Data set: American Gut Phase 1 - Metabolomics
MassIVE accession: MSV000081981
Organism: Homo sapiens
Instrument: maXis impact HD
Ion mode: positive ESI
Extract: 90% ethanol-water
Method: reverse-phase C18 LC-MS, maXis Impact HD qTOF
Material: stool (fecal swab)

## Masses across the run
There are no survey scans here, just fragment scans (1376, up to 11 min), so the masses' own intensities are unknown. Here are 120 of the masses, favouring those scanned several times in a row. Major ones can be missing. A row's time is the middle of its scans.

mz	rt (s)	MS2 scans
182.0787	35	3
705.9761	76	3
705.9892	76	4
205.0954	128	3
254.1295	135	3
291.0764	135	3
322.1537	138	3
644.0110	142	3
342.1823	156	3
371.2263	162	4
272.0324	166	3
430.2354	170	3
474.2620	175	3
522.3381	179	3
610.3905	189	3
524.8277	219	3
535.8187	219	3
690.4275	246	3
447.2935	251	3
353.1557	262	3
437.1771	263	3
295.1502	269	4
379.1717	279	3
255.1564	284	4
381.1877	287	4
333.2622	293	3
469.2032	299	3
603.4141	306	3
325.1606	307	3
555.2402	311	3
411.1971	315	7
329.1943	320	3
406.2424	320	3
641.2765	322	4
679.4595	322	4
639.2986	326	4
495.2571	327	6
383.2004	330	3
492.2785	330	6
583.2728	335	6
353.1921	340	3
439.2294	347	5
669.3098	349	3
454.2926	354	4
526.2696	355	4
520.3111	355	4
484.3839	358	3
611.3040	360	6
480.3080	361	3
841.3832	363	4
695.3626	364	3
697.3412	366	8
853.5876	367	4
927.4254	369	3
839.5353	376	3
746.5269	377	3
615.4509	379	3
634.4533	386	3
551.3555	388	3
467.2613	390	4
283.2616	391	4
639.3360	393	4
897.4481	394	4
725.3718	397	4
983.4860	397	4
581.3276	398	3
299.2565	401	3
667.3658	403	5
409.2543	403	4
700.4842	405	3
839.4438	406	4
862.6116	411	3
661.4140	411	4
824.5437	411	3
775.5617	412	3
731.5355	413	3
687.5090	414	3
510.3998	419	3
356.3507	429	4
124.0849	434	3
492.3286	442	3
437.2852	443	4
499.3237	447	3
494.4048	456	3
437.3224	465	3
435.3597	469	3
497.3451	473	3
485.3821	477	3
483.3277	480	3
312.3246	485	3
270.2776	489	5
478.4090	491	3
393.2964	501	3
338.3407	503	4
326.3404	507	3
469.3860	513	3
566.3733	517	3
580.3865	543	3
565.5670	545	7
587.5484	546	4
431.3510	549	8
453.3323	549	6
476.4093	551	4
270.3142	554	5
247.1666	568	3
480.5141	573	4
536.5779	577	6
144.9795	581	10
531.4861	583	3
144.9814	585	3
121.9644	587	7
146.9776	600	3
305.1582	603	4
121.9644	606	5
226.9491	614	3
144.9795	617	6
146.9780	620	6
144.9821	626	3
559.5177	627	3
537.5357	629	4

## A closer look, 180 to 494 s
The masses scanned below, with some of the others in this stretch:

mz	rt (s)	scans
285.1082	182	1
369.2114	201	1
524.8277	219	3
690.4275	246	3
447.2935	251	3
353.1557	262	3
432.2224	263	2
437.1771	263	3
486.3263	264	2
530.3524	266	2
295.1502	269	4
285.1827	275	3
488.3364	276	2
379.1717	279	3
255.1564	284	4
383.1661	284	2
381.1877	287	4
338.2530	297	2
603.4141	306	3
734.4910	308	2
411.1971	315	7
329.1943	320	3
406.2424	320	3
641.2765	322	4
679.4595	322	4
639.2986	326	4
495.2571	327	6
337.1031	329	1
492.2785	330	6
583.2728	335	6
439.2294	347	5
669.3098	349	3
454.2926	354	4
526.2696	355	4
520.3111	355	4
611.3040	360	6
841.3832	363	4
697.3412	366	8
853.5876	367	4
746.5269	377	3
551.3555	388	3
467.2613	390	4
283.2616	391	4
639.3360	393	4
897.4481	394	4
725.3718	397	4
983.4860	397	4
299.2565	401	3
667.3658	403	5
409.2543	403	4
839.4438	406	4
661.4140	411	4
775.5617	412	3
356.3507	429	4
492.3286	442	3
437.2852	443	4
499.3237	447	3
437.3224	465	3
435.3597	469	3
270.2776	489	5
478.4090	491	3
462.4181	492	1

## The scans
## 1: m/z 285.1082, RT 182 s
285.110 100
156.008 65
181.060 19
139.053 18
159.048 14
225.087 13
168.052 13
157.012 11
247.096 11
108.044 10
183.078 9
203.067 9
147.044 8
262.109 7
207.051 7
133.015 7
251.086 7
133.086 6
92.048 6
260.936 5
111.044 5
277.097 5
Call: Best ion formula, uncertain: C15H18NaO4+. A better scan would help confirm this.

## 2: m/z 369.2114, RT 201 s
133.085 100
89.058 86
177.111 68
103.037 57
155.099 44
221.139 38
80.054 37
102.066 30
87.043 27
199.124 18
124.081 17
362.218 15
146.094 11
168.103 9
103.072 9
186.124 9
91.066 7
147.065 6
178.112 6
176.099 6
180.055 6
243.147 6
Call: Likely magnesium adduct ion: MgC15H36NO5Cl+. (p = 0.52)

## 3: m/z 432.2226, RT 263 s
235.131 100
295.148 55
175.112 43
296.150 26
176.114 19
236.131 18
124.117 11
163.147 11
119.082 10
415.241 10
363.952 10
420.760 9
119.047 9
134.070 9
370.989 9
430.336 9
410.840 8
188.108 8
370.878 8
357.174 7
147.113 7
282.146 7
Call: Best ion formula, uncertain: C20H34NO9+. A better scan would help confirm this. (p = 0.84).
Fragment ions:
175.112: C12H15O+
188.108: C12H14NO+
235.131: C14H19O3+

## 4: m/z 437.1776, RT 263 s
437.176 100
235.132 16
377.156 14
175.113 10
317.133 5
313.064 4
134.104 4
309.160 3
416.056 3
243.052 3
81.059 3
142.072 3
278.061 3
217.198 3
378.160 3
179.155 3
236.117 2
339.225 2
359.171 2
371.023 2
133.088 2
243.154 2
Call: Best ion formula, uncertain: C20H30NaO9+. A better scan would help confirm this.

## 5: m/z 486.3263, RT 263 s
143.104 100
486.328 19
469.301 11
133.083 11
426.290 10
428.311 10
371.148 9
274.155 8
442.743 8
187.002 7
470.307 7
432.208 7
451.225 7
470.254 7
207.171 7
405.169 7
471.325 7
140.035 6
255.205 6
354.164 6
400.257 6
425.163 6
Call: Ion formula C22H48NO10+; adduct and structure open. A better scan would help confirm this. Much of the strong signal is not assigned to this ion.

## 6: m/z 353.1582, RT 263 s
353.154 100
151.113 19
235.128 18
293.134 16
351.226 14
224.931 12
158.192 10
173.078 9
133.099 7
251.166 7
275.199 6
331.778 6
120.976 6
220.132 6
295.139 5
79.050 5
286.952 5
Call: Ion formula C16H26NaO7+; adduct and structure open. A better scan would help confirm this.

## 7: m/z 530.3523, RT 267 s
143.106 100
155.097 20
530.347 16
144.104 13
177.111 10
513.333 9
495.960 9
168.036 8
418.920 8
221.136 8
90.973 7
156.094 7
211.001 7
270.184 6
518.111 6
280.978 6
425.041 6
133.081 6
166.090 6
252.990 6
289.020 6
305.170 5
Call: Tentatively CCCCCC(=O)OCCOCCOCCOCCOCCOCCOCCOCCOCCO (C24H48O11, [M+NH4]+). (p = 0.67). Likely class: Fatty Acyls. A better scan would help confirm this.
Fragment ions:
143.106: C8H15O2+
177.111: C8H17O4+
270.184: C18H24NO+
530.347: C24H52NO11+ precursor
Possible structures for C24H48O11 [M+NH4]+ (probability):
0.67 CCCCCC(=O)OCCOCCOCCOCCOCCOCCOCCOCCOCCO
0.33 other

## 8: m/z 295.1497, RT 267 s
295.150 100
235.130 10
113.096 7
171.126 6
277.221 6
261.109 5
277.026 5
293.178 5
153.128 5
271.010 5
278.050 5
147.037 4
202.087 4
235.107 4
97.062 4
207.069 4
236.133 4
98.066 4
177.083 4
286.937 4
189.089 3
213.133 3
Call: Best ion formula, uncertain: C14H24NaO5+. A better scan would help confirm this.

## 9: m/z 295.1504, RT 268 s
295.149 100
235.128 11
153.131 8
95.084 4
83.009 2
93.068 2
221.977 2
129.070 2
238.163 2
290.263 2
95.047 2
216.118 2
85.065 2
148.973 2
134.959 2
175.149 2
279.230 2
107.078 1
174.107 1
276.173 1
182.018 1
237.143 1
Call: Ion formula C14H24NaO5+; adduct and structure open. A better scan would help confirm this.

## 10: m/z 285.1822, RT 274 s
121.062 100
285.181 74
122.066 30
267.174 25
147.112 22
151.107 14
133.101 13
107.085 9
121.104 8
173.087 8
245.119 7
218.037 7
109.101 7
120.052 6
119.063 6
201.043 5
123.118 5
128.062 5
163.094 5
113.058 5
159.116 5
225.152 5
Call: Best ion formula, uncertain: C17H26NaO2+. (p = 0.60).
Fragment ions:
107.085: C8H11+
109.101: C8H13+
113.058: C4H10NaO2+
121.062: C6H10NaO+
133.101: C10H13+
159.116: C12H15+
285.181: C17H26NaO2+ precursor

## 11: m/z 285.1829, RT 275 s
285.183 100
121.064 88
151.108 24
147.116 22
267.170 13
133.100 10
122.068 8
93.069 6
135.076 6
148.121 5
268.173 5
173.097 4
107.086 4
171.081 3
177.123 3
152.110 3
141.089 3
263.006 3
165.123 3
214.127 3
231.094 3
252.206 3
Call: Tentatively Androsta-1,4-Dien-3,17-Dione, CC12C=CC(=O)C=C1CCC1C2CCC2(C)C(=O)CCC12 (C19H24O2, [M+H]+). A better scan would help confirm this. (p = 0.52).
Fragment ions:
93.069: C7H9+
107.086: C8H11+
121.064: C8H9O+
147.116: C11H15+
285.183: C19H25O2+ precursor
Possible structures (probability):
0.52 Androsta-1,4-Dien-3,17-Dione, CC12C=CC(=O)C=C1CCC1C2CCC2(C)C(=O)CCC12 as [M+H]+
0.07 CC12C=CC(=O)C=C1CCC1C2CCC2(C)C(O)CCC12O as [M+H-H2O]+
0.06 CC12CCC3C(CCC4=CC(=O)C=CC43C)C1CC(=O)C2 as [M+H]+
0.04 CC12C=CC(=O)C=C1CCC1C2CCC2(C)C(O)=CCC12 as [M+H]+
0.31 other

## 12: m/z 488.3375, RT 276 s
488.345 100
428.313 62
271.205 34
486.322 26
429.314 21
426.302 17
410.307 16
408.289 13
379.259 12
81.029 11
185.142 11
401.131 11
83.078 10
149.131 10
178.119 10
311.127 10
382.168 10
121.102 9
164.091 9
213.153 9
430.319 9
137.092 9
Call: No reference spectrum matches. No formula scored well. Fragments with one fitting formula: 121.102 C9H13+.

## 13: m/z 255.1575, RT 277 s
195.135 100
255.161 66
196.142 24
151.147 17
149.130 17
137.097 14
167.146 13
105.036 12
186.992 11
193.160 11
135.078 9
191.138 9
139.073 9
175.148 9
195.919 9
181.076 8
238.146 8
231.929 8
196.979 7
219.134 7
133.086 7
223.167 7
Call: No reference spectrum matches. No formula scored well. Precursor loses C2H4O2 to 195.135. Fragments with one fitting formula: 151.147 C11H19+.

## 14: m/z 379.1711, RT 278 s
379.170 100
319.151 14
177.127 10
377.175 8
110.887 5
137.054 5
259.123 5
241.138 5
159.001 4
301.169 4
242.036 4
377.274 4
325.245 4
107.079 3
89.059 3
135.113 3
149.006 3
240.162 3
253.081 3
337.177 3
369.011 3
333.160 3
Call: Best ion formula, uncertain: C18H28NaO7+. A better scan would help confirm this.

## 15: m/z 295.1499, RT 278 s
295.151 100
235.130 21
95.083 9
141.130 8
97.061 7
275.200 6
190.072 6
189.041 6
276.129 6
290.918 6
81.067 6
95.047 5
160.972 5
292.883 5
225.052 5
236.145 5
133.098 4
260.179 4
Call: Best ion formula, uncertain: C14H24NaO5+. A better scan would help confirm this.

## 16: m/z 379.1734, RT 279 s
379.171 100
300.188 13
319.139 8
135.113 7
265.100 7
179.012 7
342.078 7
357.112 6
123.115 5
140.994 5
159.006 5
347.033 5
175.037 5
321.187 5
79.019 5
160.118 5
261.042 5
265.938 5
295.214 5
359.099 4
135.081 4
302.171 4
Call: Best ion formula, uncertain: C18H28NaO7+. A better scan would help confirm this.

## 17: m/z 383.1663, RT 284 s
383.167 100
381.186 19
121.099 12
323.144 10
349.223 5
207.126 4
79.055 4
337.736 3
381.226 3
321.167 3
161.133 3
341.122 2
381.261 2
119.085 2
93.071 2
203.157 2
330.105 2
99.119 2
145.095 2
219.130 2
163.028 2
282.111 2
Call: Best ion formula, uncertain: C17H28NaO8+. A better scan would help confirm this.

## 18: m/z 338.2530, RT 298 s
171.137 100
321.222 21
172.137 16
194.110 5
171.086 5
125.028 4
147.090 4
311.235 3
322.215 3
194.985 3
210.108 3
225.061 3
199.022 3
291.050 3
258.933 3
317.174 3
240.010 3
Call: Ion formula C16H36NO6+; adduct and structure open. Another ion of the same compound would help confirm this. (p = 0.94).
Fragment ions:
171.137: C10H19O2+

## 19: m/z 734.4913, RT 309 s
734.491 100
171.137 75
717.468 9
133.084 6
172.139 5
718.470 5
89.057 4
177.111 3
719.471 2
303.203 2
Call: C38H69N3NaO9+ fits the precursor's mass; [M+Na]+ of C38H69N3O9. Structure not assigned.
Fragment ions:
171.137: C10H19O2+
717.468: C38H66N2NaO9+ (loss of NH3)
734.491: C38H69N3NaO9+ precursor

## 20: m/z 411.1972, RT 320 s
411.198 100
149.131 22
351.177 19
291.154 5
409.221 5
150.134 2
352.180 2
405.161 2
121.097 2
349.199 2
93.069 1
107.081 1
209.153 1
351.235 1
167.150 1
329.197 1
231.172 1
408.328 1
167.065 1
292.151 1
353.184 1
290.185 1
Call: Likely formula C19H32O8 ([M+Na]+, ion C19H32NaO8+). (p = 0.96). Likely class: Carboxylic acids and derivatives.
Fragment ions:
149.131: C11H17+
209.153: C13H21O2+
231.172: C14H24NaO+
291.154: C15H24NaO4+
329.197: C17H29O6+ (loss of C2H3NaO2)
349.199: C18H30NaO5+ (loss of CH2O3)
351.177: C17H28NaO6+ (loss of C2H4O2)
411.198: C19H32NaO8+ precursor

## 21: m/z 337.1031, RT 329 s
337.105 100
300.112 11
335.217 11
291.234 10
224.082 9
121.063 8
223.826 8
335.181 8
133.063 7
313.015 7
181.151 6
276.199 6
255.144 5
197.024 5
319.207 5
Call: Best ion formula, uncertain: C18H18NaO5+. A better scan would help confirm this.

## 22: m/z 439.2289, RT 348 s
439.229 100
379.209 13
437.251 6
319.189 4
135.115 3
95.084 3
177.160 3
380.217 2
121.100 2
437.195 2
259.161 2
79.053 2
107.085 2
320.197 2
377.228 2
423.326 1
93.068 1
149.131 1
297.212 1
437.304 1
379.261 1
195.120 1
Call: Likely formula C21H36O8 ([M+Na]+, ion C21H36NaO8+). (p = 0.95). Likely class: Carboxylic acids and derivatives.
Fragment ions:
79.053: C6H7+
107.085: C8H11+
121.100: C9H13+
149.131: C11H17+
320.197: C19H28O4+•
377.228: C20H34NaO5+ (loss of CH2O3)
379.209: C19H32NaO6+ (loss of C2H4O2)
439.229: C21H36NaO8+ precursor

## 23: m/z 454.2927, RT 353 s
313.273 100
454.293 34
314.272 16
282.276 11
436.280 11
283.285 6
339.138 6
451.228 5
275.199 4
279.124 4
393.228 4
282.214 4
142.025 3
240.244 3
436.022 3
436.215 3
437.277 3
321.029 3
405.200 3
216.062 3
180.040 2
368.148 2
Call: [M+H]+ of LPE 16:0, C21H44NO7P (rule-based lipid annotation). Branching and the place of the chain on the backbone are not determined.
Fragment ions:
275.199: C18H27O2+
313.273: C19H37O3+
436.280: C21H43NO6P+ (loss of H2O)
454.293: C21H45NO7P+ precursor

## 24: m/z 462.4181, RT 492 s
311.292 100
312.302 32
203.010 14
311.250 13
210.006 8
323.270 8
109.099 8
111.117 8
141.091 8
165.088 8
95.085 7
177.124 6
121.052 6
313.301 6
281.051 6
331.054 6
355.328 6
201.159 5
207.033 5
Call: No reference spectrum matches. No formula scored well. Fragments with one fitting formula: 111.117 C8H15+, 95.085 C7H11+.

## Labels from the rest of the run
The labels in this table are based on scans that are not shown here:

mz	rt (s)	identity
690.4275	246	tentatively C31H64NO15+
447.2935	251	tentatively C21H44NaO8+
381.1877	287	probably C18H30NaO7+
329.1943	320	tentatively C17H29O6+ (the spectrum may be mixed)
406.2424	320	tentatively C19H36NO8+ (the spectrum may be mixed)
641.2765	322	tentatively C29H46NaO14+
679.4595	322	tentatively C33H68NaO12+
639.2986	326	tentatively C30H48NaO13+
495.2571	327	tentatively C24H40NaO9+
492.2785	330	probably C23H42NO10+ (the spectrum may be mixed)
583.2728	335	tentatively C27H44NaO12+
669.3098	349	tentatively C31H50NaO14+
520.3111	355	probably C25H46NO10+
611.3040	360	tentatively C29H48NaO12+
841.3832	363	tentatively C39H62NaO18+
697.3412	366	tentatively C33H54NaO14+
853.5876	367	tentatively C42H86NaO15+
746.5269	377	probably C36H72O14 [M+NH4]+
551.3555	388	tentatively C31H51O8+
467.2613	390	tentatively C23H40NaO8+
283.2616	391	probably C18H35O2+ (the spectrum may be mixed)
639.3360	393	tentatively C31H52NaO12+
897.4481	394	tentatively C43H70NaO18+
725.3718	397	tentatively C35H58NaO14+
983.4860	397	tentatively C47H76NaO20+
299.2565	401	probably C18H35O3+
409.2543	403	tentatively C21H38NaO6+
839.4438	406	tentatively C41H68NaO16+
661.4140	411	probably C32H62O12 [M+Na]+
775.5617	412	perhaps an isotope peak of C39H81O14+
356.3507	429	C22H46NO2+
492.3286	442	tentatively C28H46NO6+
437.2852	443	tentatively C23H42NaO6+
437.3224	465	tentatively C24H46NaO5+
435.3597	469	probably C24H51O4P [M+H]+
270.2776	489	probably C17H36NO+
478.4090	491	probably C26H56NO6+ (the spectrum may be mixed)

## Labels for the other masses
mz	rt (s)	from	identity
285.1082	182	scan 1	tentatively C15H18NaO4+, in a PEG-type series, so probably a contaminant
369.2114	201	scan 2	probably a magnesium adduct ion, in a PEG-type series, so probably a contaminant
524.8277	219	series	probably an ethoxylated polymer, one of a series 44.026 Da apart in neutral mass
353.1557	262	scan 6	probably C16H26NaO7+
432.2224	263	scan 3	tentatively C20H34NO9+
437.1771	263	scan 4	tentatively C20H30NaO9+
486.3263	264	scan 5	probably C22H48NO10+ (the spectrum may be mixed)
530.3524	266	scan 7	tentatively CCCCCC(=O)OCCOCCOCCOCCOCCOCCOCCOCCOCCO, C24H48O11 [M+NH4]+, usually a lab contaminant
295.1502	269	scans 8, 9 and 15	tentatively C14H24NaO5+
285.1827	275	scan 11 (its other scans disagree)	tentatively Androsta-1,4-Dien-3,17-Dione, C19H24O2 [M+H]+
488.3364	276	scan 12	not assigned
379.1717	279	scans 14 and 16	tentatively C18H28NaO7+
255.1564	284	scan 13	not assigned
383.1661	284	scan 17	tentatively C17H28NaO8+
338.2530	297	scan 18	probably C16H36NO6+
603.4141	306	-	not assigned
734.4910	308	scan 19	probably C38H69N3O9 [M+Na]+
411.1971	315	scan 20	probably C19H32O8 [M+Na]+
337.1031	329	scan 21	tentatively C18H18NaO5+
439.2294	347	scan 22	probably C21H36O8 [M+Na]+
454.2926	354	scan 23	LPE 16:0, C21H44NO7P [M+H]+
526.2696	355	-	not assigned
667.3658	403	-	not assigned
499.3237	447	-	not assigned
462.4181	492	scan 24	not assigned